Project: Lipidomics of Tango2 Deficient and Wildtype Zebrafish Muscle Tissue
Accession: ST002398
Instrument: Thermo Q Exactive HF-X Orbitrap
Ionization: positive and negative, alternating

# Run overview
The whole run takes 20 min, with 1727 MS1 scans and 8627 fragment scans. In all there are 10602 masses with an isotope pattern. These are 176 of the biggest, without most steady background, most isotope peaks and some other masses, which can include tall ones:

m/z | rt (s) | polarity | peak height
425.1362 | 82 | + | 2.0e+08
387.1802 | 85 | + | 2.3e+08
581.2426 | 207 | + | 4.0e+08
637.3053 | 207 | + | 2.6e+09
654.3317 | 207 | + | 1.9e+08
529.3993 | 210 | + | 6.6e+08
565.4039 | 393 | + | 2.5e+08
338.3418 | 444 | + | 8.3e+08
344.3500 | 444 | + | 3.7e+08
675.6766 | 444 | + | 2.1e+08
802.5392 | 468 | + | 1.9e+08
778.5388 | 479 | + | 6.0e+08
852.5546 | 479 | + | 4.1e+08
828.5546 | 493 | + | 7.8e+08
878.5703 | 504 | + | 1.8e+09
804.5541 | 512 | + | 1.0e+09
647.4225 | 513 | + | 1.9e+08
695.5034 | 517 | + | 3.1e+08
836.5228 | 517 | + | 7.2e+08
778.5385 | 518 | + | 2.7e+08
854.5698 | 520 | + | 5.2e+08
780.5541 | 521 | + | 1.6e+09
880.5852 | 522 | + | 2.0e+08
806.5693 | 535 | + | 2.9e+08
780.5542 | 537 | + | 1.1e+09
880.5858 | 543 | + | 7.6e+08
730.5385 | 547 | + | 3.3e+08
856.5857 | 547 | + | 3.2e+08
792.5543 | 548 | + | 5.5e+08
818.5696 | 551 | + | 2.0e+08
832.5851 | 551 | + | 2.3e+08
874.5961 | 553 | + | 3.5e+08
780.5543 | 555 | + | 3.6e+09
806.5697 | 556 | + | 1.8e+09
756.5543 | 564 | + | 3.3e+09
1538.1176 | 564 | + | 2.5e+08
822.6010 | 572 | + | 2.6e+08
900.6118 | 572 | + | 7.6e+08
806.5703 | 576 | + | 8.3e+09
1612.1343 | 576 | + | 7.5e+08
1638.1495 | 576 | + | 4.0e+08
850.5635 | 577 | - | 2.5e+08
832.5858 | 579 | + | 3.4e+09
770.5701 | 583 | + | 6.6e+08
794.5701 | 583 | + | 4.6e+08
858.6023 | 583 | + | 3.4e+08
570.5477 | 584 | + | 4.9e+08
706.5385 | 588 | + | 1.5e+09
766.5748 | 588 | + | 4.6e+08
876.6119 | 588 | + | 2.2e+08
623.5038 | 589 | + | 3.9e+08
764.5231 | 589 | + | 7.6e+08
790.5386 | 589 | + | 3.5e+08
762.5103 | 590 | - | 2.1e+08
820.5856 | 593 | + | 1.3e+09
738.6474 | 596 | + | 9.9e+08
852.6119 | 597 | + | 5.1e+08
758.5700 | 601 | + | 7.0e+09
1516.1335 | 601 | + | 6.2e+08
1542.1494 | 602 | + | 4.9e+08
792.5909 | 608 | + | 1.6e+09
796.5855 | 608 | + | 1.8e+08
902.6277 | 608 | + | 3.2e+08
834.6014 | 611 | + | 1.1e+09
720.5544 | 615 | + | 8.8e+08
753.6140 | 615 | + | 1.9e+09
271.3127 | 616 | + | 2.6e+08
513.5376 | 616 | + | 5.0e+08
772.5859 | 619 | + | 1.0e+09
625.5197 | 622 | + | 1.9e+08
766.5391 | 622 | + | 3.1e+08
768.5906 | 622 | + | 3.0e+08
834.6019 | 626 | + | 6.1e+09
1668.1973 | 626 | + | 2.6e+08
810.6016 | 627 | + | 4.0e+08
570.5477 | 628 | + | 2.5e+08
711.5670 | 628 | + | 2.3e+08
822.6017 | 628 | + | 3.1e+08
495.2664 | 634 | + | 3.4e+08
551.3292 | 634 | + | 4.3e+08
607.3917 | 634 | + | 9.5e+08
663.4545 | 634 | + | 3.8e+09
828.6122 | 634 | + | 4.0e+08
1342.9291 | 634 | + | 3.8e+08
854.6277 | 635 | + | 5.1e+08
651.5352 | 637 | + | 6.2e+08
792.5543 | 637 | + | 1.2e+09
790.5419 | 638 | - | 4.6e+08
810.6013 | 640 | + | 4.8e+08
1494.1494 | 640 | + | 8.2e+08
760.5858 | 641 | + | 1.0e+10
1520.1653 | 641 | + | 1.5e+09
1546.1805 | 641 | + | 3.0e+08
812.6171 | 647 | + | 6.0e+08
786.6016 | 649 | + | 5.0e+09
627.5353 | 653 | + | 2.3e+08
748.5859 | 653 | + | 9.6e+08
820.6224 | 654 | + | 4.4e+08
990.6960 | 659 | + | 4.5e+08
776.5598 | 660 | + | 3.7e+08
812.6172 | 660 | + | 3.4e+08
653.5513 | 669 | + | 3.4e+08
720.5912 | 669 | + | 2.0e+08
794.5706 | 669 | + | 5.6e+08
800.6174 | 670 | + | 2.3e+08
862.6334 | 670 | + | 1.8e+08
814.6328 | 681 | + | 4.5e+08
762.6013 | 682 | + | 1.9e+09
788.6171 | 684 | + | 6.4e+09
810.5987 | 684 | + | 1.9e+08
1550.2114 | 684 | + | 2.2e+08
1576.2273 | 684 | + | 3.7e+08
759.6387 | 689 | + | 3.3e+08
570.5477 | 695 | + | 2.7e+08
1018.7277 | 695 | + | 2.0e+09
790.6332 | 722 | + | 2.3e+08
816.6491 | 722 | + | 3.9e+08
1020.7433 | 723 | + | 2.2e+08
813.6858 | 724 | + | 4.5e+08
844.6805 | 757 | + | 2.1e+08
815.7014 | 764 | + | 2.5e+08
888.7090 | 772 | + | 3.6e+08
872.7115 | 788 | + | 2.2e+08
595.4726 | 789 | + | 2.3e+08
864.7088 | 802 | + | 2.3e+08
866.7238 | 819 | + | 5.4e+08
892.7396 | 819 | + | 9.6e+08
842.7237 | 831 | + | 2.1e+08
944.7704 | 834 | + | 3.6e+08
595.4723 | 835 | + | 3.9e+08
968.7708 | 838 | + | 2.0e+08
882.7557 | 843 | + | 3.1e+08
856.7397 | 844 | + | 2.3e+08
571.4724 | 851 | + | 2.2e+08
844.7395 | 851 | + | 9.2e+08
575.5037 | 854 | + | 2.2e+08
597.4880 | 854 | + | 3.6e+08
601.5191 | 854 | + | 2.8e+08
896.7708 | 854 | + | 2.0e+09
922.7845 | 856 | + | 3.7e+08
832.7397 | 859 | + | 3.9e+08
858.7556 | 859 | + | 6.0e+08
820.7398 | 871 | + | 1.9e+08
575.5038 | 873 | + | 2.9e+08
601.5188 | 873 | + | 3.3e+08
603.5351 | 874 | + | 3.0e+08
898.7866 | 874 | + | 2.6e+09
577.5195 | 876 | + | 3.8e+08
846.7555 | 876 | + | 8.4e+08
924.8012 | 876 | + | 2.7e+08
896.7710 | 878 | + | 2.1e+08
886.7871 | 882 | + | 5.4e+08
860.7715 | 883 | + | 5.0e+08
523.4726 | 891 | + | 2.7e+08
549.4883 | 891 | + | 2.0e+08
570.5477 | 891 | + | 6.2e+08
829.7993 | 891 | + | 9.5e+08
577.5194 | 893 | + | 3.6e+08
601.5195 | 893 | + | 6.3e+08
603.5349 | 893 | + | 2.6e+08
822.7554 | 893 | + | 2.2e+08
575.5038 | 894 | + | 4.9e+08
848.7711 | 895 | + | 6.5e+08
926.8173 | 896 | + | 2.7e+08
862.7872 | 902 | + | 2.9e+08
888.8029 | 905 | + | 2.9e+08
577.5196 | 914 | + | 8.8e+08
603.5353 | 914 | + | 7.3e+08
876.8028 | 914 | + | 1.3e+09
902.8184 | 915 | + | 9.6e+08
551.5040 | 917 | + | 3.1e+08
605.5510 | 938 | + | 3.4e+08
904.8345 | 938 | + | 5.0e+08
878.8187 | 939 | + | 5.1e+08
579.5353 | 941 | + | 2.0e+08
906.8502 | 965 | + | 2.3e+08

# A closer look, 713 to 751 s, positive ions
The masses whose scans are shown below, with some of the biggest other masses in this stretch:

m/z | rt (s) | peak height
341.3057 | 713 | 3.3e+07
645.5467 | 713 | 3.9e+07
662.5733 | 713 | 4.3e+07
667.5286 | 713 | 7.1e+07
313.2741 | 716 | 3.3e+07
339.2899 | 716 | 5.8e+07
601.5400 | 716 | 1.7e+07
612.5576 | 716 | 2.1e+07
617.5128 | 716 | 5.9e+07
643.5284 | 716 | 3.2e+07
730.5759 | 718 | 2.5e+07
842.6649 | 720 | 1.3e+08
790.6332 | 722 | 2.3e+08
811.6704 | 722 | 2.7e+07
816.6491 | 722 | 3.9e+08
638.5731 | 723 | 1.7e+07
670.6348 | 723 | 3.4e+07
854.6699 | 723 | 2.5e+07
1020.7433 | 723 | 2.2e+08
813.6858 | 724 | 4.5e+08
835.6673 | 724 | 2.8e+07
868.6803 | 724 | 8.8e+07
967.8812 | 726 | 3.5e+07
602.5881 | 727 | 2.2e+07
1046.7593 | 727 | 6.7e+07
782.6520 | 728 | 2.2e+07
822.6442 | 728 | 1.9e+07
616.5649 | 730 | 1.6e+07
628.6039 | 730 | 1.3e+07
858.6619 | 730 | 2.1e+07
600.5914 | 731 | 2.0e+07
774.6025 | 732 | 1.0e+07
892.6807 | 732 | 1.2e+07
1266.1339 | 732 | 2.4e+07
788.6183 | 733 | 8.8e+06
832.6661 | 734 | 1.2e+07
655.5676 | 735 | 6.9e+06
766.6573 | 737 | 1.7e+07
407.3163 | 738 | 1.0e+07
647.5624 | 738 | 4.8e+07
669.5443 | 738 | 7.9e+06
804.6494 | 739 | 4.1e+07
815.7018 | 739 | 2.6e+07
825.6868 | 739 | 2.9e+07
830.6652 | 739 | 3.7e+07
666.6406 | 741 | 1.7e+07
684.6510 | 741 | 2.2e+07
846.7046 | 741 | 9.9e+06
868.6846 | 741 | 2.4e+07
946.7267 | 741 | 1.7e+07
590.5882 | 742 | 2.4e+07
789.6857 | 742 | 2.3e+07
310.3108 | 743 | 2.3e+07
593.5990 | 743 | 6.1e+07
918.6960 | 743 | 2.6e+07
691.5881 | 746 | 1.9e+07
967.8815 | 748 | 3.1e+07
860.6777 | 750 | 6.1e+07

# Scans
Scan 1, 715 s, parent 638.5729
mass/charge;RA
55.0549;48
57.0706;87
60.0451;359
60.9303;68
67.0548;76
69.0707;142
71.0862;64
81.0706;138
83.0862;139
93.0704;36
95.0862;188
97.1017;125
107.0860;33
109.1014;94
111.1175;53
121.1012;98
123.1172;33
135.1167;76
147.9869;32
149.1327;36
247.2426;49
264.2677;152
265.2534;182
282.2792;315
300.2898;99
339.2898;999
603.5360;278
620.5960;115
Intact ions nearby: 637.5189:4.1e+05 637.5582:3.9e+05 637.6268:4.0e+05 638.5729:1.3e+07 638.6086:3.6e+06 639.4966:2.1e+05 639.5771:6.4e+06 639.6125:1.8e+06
Ion formula C39H76NO5+; adduct and structure open. Estimated probability 0.92. Likely class: Glycerolipids.
Peaks: 55.0549: C4H7+ | 57.0706: C4H9+ | 67.0548: C5H7+ | 69.0707: C5H9+ | 71.0862: C5H11+ | 81.0706: C6H9+ | 83.0862: C6H11+ | 95.0862: C7H11+ | 97.1017: C7H13+ | 109.1014: C8H13+ | 111.1175: C8H15+ | 121.1012: C9H13+ | 135.1167: C10H15+ | 247.2426: C18H31+ | 265.2534: C18H33O+ | 282.2792: C18H36NO+ | 300.2898: C18H38NO2+ | 339.2898: C21H39O3+ | 603.5360: C39H71O4+ loss of H2O + NH3

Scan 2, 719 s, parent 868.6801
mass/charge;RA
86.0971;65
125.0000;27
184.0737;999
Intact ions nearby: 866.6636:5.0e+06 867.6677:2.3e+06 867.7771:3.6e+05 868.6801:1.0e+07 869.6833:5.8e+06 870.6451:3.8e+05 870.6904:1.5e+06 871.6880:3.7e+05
Ion C50H95NO8P+, likely [M+H]+ of C50H94NO8P; structure open. Estimated probability 0.83.
Peaks: 86.0971: C5H12N+ | 184.0737: C5H15NO4P+

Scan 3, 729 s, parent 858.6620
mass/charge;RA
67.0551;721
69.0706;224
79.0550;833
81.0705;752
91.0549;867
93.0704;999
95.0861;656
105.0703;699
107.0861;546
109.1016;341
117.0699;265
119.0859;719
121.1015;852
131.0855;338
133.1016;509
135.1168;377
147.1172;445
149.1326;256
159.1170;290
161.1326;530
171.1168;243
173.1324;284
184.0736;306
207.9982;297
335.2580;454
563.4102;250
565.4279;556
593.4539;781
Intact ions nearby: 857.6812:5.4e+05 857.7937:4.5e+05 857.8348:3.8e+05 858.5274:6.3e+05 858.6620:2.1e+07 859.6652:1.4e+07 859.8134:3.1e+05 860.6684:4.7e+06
Fragments with one fitting formula: 173.1324 C13H17+, 171.1168 C13H15+, 161.1326 C12H17+, 159.1170 C12H15+, 149.1326 C11H17+, 147.1172 C11H15+, 135.1168 C10H15+, 133.1016 C10H13+, 131.0855 C10H11+, 121.1015 C9H13+, 119.0859 C9H11+, 117.0699 C9H9+, 109.1016 C8H13+, 107.0861 C8H11+, 105.0703 C8H9+, 95.0861 C7H11+, 93.0704 C7H9+, 91.0549 C7H7+, 81.0705 C6H9+, 79.0550 C6H7+, 69.0706 C5H9+, 67.0551 C5H7+. Commonly read as 91.0549 (benzyl or tropylium), though other structures fit. No confident formula. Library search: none. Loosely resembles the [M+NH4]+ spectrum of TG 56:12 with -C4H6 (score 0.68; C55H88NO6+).

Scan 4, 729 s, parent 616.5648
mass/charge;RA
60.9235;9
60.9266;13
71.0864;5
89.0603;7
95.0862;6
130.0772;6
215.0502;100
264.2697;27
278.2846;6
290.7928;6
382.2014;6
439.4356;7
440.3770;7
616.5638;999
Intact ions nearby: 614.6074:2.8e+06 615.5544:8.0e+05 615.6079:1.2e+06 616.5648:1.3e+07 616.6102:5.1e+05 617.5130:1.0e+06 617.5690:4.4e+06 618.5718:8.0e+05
Fragments with one fitting formula: 95.0862 C7H11+, 89.0603 C4H9O2+, 71.0864 C5H11+. No confident formula. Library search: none.

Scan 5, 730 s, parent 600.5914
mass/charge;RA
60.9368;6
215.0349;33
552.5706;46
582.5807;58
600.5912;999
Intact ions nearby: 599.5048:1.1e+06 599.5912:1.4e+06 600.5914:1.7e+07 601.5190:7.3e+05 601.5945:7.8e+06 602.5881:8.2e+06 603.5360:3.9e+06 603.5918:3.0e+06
Likely inorganic or metal-containing ion. Estimated probability 0.65.

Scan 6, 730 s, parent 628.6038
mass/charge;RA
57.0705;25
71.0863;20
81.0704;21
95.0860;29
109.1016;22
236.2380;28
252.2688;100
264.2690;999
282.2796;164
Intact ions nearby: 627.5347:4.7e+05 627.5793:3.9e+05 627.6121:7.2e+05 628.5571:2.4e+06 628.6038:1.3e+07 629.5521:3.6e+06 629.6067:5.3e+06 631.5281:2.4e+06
Ion formula C42H78NO2+; adduct and structure open. Estimated probability 0.99.
Peaks: 252.2688: C17H34N+ | 264.2690: C18H34N+ | 282.2796: C18H36NO+

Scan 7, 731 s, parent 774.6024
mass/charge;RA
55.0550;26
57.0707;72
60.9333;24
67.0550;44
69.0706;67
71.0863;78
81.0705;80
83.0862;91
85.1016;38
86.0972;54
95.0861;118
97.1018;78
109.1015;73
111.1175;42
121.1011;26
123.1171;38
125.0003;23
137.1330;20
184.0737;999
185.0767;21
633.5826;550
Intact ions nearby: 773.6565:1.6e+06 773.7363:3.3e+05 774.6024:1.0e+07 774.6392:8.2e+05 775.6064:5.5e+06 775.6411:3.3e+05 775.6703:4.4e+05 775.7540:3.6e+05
Ion formula C43H85NO8P+; adduct and structure open. Estimated probability 1.00. Likely class: Glycerophospholipids.
Peaks: 57.0707: C4H9+ | 67.0550: C5H7+ | 69.0706: C5H9+ | 71.0863: C5H11+ | 81.0705: C6H9+ | 83.0862: C6H11+ | 86.0972: C5H12N+ | 95.0861: C7H11+ | 97.1018: C7H13+ | 109.1015: C8H13+ | 111.1175: C8H15+ | 184.0737: C5H15NO4P+ | 633.5826: C41H77O4+

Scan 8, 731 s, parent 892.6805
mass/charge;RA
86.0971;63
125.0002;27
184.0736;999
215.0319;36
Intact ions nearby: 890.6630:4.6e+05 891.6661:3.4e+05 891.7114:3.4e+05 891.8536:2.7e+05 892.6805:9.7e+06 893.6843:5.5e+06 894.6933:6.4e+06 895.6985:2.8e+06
PC 44:5, C52H94NO8P, [M+H]+; phosphatidylcholine by its class-specific fragments. Only the total of carbons and double bonds is known.
Peaks: 86.0971: C5H12N+ | 184.0736: C5H15NO4P+

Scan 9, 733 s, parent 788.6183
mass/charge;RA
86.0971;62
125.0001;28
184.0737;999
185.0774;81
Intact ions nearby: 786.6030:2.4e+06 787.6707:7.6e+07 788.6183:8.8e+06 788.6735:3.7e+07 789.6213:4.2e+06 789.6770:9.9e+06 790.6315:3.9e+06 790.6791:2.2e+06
[M+H]+ of PC 36:1, C44H86NO8P. Estimated probability 0.96.
Peaks: 86.0971: C5H12N+ | 184.0737: C5H15NO4P+

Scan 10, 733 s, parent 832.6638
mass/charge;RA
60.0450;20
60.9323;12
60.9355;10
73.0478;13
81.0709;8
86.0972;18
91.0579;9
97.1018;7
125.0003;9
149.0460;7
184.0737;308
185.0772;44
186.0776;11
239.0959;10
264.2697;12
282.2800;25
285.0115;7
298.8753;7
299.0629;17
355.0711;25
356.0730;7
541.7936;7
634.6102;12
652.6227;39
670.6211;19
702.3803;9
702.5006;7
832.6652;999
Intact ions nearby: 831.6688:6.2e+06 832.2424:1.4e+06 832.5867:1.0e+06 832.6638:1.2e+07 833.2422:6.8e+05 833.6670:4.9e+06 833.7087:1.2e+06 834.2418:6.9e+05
Fragments with one fitting formula: 86.0972 C5H12N+, 60.0450 C2H6NO+. No confident formula. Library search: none.

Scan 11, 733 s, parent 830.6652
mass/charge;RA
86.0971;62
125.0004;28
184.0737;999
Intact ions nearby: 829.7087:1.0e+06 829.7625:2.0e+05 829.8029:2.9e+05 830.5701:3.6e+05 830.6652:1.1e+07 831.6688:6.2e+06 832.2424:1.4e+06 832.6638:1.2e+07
Ion formula C47H93NO8P+; adduct and structure open. Estimated probability 1.00. Likely class: Glycerophospholipids.
Peaks: 86.0971: C5H12N+ | 184.0737: C5H15NO4P+

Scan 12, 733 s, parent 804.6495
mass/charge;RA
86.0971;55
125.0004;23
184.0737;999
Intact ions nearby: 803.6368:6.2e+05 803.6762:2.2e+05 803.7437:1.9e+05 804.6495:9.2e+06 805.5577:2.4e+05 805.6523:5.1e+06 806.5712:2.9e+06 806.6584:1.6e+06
Ion C45H91NO8P+, likely [M+H]+ of C45H90NO8P; structure open. Estimated probability 0.99. Likely class: Glycerophospholipids.
Peaks: 86.0971: C5H12N+ | 184.0737: C5H15NO4P+

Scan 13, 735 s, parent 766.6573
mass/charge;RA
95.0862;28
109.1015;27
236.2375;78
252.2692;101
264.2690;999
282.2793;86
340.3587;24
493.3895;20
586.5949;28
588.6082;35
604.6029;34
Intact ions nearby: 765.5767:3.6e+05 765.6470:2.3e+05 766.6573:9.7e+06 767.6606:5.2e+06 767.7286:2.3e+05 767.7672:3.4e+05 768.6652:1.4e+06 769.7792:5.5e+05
Ion C46H88NO7+, likely [M+H-H2O]+ of C46H89NO8; structure open. Estimated probability 0.96.
Peaks: 236.2375: C16H30N+ | 252.2692: C17H34N+ | 264.2690: C18H34N+ | 282.2793: C18H36NO+

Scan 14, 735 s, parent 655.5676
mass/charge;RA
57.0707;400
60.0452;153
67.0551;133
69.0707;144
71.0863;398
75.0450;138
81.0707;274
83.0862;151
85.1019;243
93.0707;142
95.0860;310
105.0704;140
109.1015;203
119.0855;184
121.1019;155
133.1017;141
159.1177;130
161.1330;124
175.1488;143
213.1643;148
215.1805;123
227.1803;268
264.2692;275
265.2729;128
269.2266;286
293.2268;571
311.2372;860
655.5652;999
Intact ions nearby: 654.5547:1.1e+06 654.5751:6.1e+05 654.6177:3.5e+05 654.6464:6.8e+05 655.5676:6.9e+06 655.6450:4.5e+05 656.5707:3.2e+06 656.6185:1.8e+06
Fragments with one fitting formula: 161.1330 C12H17+, 159.1177 C12H15+, 133.1017 C10H13+, 121.1019 C9H13+, 119.0855 C9H11+, 109.1015 C8H13+, 105.0704 C8H9+, 95.0860 C7H11+, 93.0707 C7H9+, 85.1019 C6H13+, 83.0862 C6H11+, 81.0707 C6H9+, 75.0450 C3H7O2+, 71.0863 C5H11+, 69.0707 C5H9+, 67.0551 C5H7+, 60.0452 C2H6NO+, 57.0707 C4H9+. No confident formula. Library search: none.

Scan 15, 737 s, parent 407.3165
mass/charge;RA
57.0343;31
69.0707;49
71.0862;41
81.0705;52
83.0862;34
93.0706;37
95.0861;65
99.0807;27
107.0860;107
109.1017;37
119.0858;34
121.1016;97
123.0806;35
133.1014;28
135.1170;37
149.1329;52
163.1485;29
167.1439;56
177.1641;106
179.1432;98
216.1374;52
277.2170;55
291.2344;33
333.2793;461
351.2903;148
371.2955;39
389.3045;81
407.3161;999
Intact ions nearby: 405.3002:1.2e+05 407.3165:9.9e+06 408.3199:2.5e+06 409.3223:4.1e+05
Ion formula C25H43O4+; adduct and structure open. Estimated probability 0.98.
Peaks: 57.0343: C3H5O+ | 69.0707: C5H9+ | 71.0862: C5H11+ | 81.0705: C6H9+ | 83.0862: C6H11+ | 93.0706: C7H9+ | 95.0861: C7H11+ | 99.0807: C6H11O+ | 107.0860: C8H11+ | 109.1017: C8H13+ | 119.0858: C9H11+ | 121.1016: C9H13+ | 123.0806: C8H11O+ | 133.1014: C10H13+ | 135.1170: C10H15+ | 149.1329: C11H17+ | 163.1485: C12H19+ | 167.1439: C11H19O+ | 177.1641: C13H21+ | 179.1432: C12H19O+ | 277.2170: C18H29O2+ | 291.2344: C19H31O2+ | 333.2793: C22H37O2+ loss of C3H6O2 | 351.2903: C22H39O3+ loss of C3H4O | 371.2955: C25H39O2+ loss of 2 H2O | 407.3161: C25H43O4+ precursor

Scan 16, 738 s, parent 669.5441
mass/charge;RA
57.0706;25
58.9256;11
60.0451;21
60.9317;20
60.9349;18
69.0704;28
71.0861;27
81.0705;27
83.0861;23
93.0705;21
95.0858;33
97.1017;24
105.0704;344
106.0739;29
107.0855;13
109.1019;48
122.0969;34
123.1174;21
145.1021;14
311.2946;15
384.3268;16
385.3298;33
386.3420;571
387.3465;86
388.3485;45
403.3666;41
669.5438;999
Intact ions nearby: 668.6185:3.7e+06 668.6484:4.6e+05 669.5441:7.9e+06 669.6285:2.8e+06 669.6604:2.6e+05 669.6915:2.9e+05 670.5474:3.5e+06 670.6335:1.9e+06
Fragments with one fitting formula: 122.0969 C8H12N+, 109.1019 C8H13+, 105.0704 C8H9+, 95.0858 C7H11+. No confident formula. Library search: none.

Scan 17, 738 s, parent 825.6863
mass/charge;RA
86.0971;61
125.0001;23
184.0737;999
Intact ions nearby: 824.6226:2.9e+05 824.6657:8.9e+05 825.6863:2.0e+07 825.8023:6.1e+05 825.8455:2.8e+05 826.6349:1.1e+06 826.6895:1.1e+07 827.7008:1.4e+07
[M+H]+ of SM 43:3;O2, C48H93N2O6P. Estimated probability 0.97.
Peaks: 86.0971: C5H12N+ | 184.0737: C5H15NO4P+

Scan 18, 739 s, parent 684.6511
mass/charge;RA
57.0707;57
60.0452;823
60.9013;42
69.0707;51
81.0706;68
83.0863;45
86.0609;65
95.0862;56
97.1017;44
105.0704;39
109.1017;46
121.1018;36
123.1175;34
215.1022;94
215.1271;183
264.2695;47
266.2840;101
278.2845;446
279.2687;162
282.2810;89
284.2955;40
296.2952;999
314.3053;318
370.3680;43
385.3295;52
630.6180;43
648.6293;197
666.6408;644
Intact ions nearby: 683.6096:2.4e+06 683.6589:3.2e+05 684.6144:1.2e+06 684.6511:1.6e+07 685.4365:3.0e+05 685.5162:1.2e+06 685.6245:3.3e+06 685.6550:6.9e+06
A weak lead: Cer 42:0;O4, C42H85NO5, [M+H]+. Estimated probability 0.86.
Peaks: 57.0707: C4H9+ | 60.0452: C2H6NO+ | 69.0707: C5H9+ | 81.0706: C6H9+ | 83.0863: C6H11+ | 86.0609: C4H8NO+ | 95.0862: C7H11+ | 97.1017: C7H13+ | 109.1017: C8H13+ | 264.2695: C18H34N+ | 266.2840: C18H36N+ | 278.2845: C19H36N+ | 279.2687: C19H35O+ | 282.2810: C18H36NO+ | 284.2955: C18H38NO+ | 296.2952: C19H38NO+ | 314.3053: C19H40NO2+ | 370.3680: C23H48NO2+ | 630.6180: C42H80NO2+ loss of 3 H2O | 648.6293: C42H82NO3+ loss of 2 H2O | 666.6408: C42H84NO4+ loss of H2O

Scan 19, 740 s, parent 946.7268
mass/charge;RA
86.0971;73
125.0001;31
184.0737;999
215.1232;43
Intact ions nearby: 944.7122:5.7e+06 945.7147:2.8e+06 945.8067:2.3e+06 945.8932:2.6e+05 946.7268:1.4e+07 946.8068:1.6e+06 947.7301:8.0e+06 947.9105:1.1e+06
Ion C56H101NO8P+, likely [M+H]+ of C56H100NO8P; structure open. Estimated probability 0.85.
Peaks: 86.0971: C5H12N+ | 184.0737: C5H15NO4P+

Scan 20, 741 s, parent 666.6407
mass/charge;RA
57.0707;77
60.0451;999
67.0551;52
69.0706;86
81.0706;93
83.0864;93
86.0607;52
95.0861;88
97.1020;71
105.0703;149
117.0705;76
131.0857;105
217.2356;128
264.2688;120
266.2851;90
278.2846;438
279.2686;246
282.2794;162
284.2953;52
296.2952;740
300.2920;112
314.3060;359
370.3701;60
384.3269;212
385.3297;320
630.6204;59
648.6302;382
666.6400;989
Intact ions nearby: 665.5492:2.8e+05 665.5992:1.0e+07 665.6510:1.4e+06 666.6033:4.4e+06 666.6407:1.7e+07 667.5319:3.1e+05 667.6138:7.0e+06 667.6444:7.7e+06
Appears at about the same time as scan 18, and together they fit one molecule, C42H85NO5, as [M+H]+ there and [M+H-H2O]+ here. The ion is then C42H84NO4+.
Peaks: 57.0707: C4H9+ | 60.0451: C2H6NO+ | 67.0551: C5H7+ | 69.0706: C5H9+ | 81.0706: C6H9+ | 83.0864: C6H11+ | 86.0607: C4H8NO+ | 95.0861: C7H11+ | 97.1020: C7H13+ | 105.0703: C8H9+ | 117.0705: C9H9+ | 131.0857: C10H11+ | 264.2688: C18H34N+ | 266.2851: C18H36N+ | 278.2846: C19H36N+ | 279.2686: C19H35O+ | 282.2794: C18H36NO+ | 284.2953: C18H38NO+ | 296.2952: C19H38NO+ | 300.2920: C18H38NO2+ | 314.3060: C19H40NO2+ | 370.3701: C23H48NO2+ | 630.6204: C42H80NO2+ loss of 2 H2O | 648.6302: C42H82NO3+ loss of H2O | 666.6400: C42H84NO4+ precursor

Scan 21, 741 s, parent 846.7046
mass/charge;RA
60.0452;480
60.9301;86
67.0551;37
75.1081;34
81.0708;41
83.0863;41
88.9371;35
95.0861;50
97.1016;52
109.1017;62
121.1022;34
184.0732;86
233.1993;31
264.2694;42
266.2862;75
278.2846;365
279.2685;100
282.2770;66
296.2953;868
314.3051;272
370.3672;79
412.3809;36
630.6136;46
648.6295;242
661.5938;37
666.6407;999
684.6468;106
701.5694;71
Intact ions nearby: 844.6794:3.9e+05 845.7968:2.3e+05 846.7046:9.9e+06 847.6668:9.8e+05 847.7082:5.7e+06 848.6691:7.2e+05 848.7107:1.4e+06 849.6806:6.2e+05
Ion C48H96NO10+, likely [M+H]+ of C48H95NO10; structure open. Estimated probability 0.98. Likely class: Sphingolipids.
Peaks: 60.0452: C2H6NO+ | 81.0708: C6H9+ | 83.0863: C6H11+ | 95.0861: C7H11+ | 97.1016: C7H13+ | 109.1017: C8H13+ | 264.2694: C18H34N+ | 266.2862: C18H36N+ | 278.2846: C19H36N+ | 279.2685: C19H35O+ | 296.2953: C19H38NO+ | 314.3051: C19H40NO2+ | 648.6295: C42H82NO3+ | 666.6407: C42H84NO4+ | 684.6468: C46H84O3+•

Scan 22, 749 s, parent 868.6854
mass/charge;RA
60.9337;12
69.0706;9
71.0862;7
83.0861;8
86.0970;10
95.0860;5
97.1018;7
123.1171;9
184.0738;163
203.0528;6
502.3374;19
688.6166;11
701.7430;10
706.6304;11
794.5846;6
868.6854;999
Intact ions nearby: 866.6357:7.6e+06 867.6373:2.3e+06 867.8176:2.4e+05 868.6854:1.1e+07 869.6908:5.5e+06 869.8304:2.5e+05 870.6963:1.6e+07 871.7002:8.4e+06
Elutes with scan 21, and together they fit one molecule, C48H95NO10, as [M+H]+ there and [M+Na]+ here. Without that clue: phosphatidylcholine; PC 42:3; C50H94NO8P; [M+H]+.
Peaks: 69.0706: C5H9+ | 71.0862: C5H11+ | 83.0861: C6H11+ | 86.0970: C5H12N+ | 97.1018: C7H13+ | 123.1171: C9H15+ | 184.0738: C5H15NO4P+ | 706.6304: C44H85NO3P+ | 868.6854: C50H95NO8P+ precursor

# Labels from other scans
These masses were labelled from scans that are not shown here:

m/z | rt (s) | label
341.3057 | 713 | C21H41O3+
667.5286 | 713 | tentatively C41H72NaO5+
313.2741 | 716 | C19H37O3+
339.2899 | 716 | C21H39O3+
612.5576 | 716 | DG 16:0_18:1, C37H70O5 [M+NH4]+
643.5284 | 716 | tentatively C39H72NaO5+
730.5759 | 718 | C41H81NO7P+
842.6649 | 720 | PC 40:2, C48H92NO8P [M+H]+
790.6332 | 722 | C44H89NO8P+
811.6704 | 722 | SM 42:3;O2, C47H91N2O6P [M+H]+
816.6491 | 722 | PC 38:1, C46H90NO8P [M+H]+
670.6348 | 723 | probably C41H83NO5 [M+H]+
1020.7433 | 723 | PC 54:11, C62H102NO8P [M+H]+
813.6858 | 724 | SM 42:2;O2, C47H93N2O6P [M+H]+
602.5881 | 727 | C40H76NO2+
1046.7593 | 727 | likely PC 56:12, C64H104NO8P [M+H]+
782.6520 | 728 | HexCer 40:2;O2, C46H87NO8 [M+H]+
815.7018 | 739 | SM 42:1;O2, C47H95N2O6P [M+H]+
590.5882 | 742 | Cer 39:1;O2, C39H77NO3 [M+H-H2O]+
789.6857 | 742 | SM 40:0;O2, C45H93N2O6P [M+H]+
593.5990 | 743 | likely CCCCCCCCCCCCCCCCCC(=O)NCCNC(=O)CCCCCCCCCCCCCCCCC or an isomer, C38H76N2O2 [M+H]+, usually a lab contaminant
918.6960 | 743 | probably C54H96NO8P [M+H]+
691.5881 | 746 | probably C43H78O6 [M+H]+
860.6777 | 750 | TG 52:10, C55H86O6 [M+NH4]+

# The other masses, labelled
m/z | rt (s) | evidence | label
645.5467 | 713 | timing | probably [M+H]+ of the molecule that gives 667.5286 (tentatively C41H72O5)
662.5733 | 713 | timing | probably [M+NH4]+ of the molecule that gives 667.5286 (tentatively C41H72O5)
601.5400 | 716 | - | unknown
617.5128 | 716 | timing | probably [M+Na]+ of the molecule that gives 612.5576 (DG 16:0_18:1)
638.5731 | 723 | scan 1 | C39H76NO5+
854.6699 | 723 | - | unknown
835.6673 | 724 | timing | probably [M+Na]+ of the molecule that gives 813.6858 (SM 42:2;O2)
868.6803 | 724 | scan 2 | probably C50H94NO8P [M+H]+
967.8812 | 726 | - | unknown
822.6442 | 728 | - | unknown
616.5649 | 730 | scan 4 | unknown
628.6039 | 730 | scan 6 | C42H78NO2+
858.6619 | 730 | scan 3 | unknown
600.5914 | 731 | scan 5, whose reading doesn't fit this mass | unknown
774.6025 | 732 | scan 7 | C43H85NO8P+
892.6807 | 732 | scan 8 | PC 44:5, C52H94NO8P [M+H]+
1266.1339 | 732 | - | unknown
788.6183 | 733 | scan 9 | PC 36:1, C44H86NO8P [M+H]+
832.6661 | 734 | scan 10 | unknown
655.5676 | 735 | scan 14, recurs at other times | unknown (perhaps background, or a peak's tail)
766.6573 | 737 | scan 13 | probably C46H89NO8 [M+H-H2O]+
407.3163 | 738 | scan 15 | C25H43O4+
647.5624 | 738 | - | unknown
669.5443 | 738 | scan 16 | unknown
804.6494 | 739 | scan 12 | probably C45H90NO8P [M+H]+
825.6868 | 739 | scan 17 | SM 43:3;O2, C48H93N2O6P [M+H]+
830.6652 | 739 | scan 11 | C47H93NO8P+
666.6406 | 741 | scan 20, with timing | probably [M+H-H2O]+ of the molecule that gives 684.6510 (tentatively Cer 42:0;O4)
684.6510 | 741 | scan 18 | tentatively Cer 42:0;O4, C42H85NO5 [M+H]+
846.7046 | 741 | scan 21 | probably C48H95NO10 [M+H]+
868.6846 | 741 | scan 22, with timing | PC 42:3, C50H94NO8P [M+H]+, though it may just be [M+Na]+ of the molecule that gives 846.7046 (C48H95NO10)
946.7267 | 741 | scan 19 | probably C56H100NO8P [M+H]+
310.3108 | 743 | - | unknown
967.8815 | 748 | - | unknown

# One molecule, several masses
- At 713 s, 3 masses probably come from one molecule, C41H72O5: 667.5286 [M+Na]+, 645.5467 [M+H]+ and 662.5733 [M+NH4]+.
- At 716 s, 2 masses probably come from one molecule, DG 16:0_18:1 (C37H70O5): 612.5576 [M+NH4]+ and 617.5128 [M+Na]+.
- At 724 s, 2 masses probably come from one molecule, SM 42:2;O2 (C47H93N2O6P): 813.6858 [M+H]+ and 835.6673 [M+Na]+.
- At 741 s, 2 masses probably come from one molecule, tentatively Cer 42:0;O4 (C42H85NO5): 684.6510 [M+H]+ and 666.6406 [M+H-H2O]+.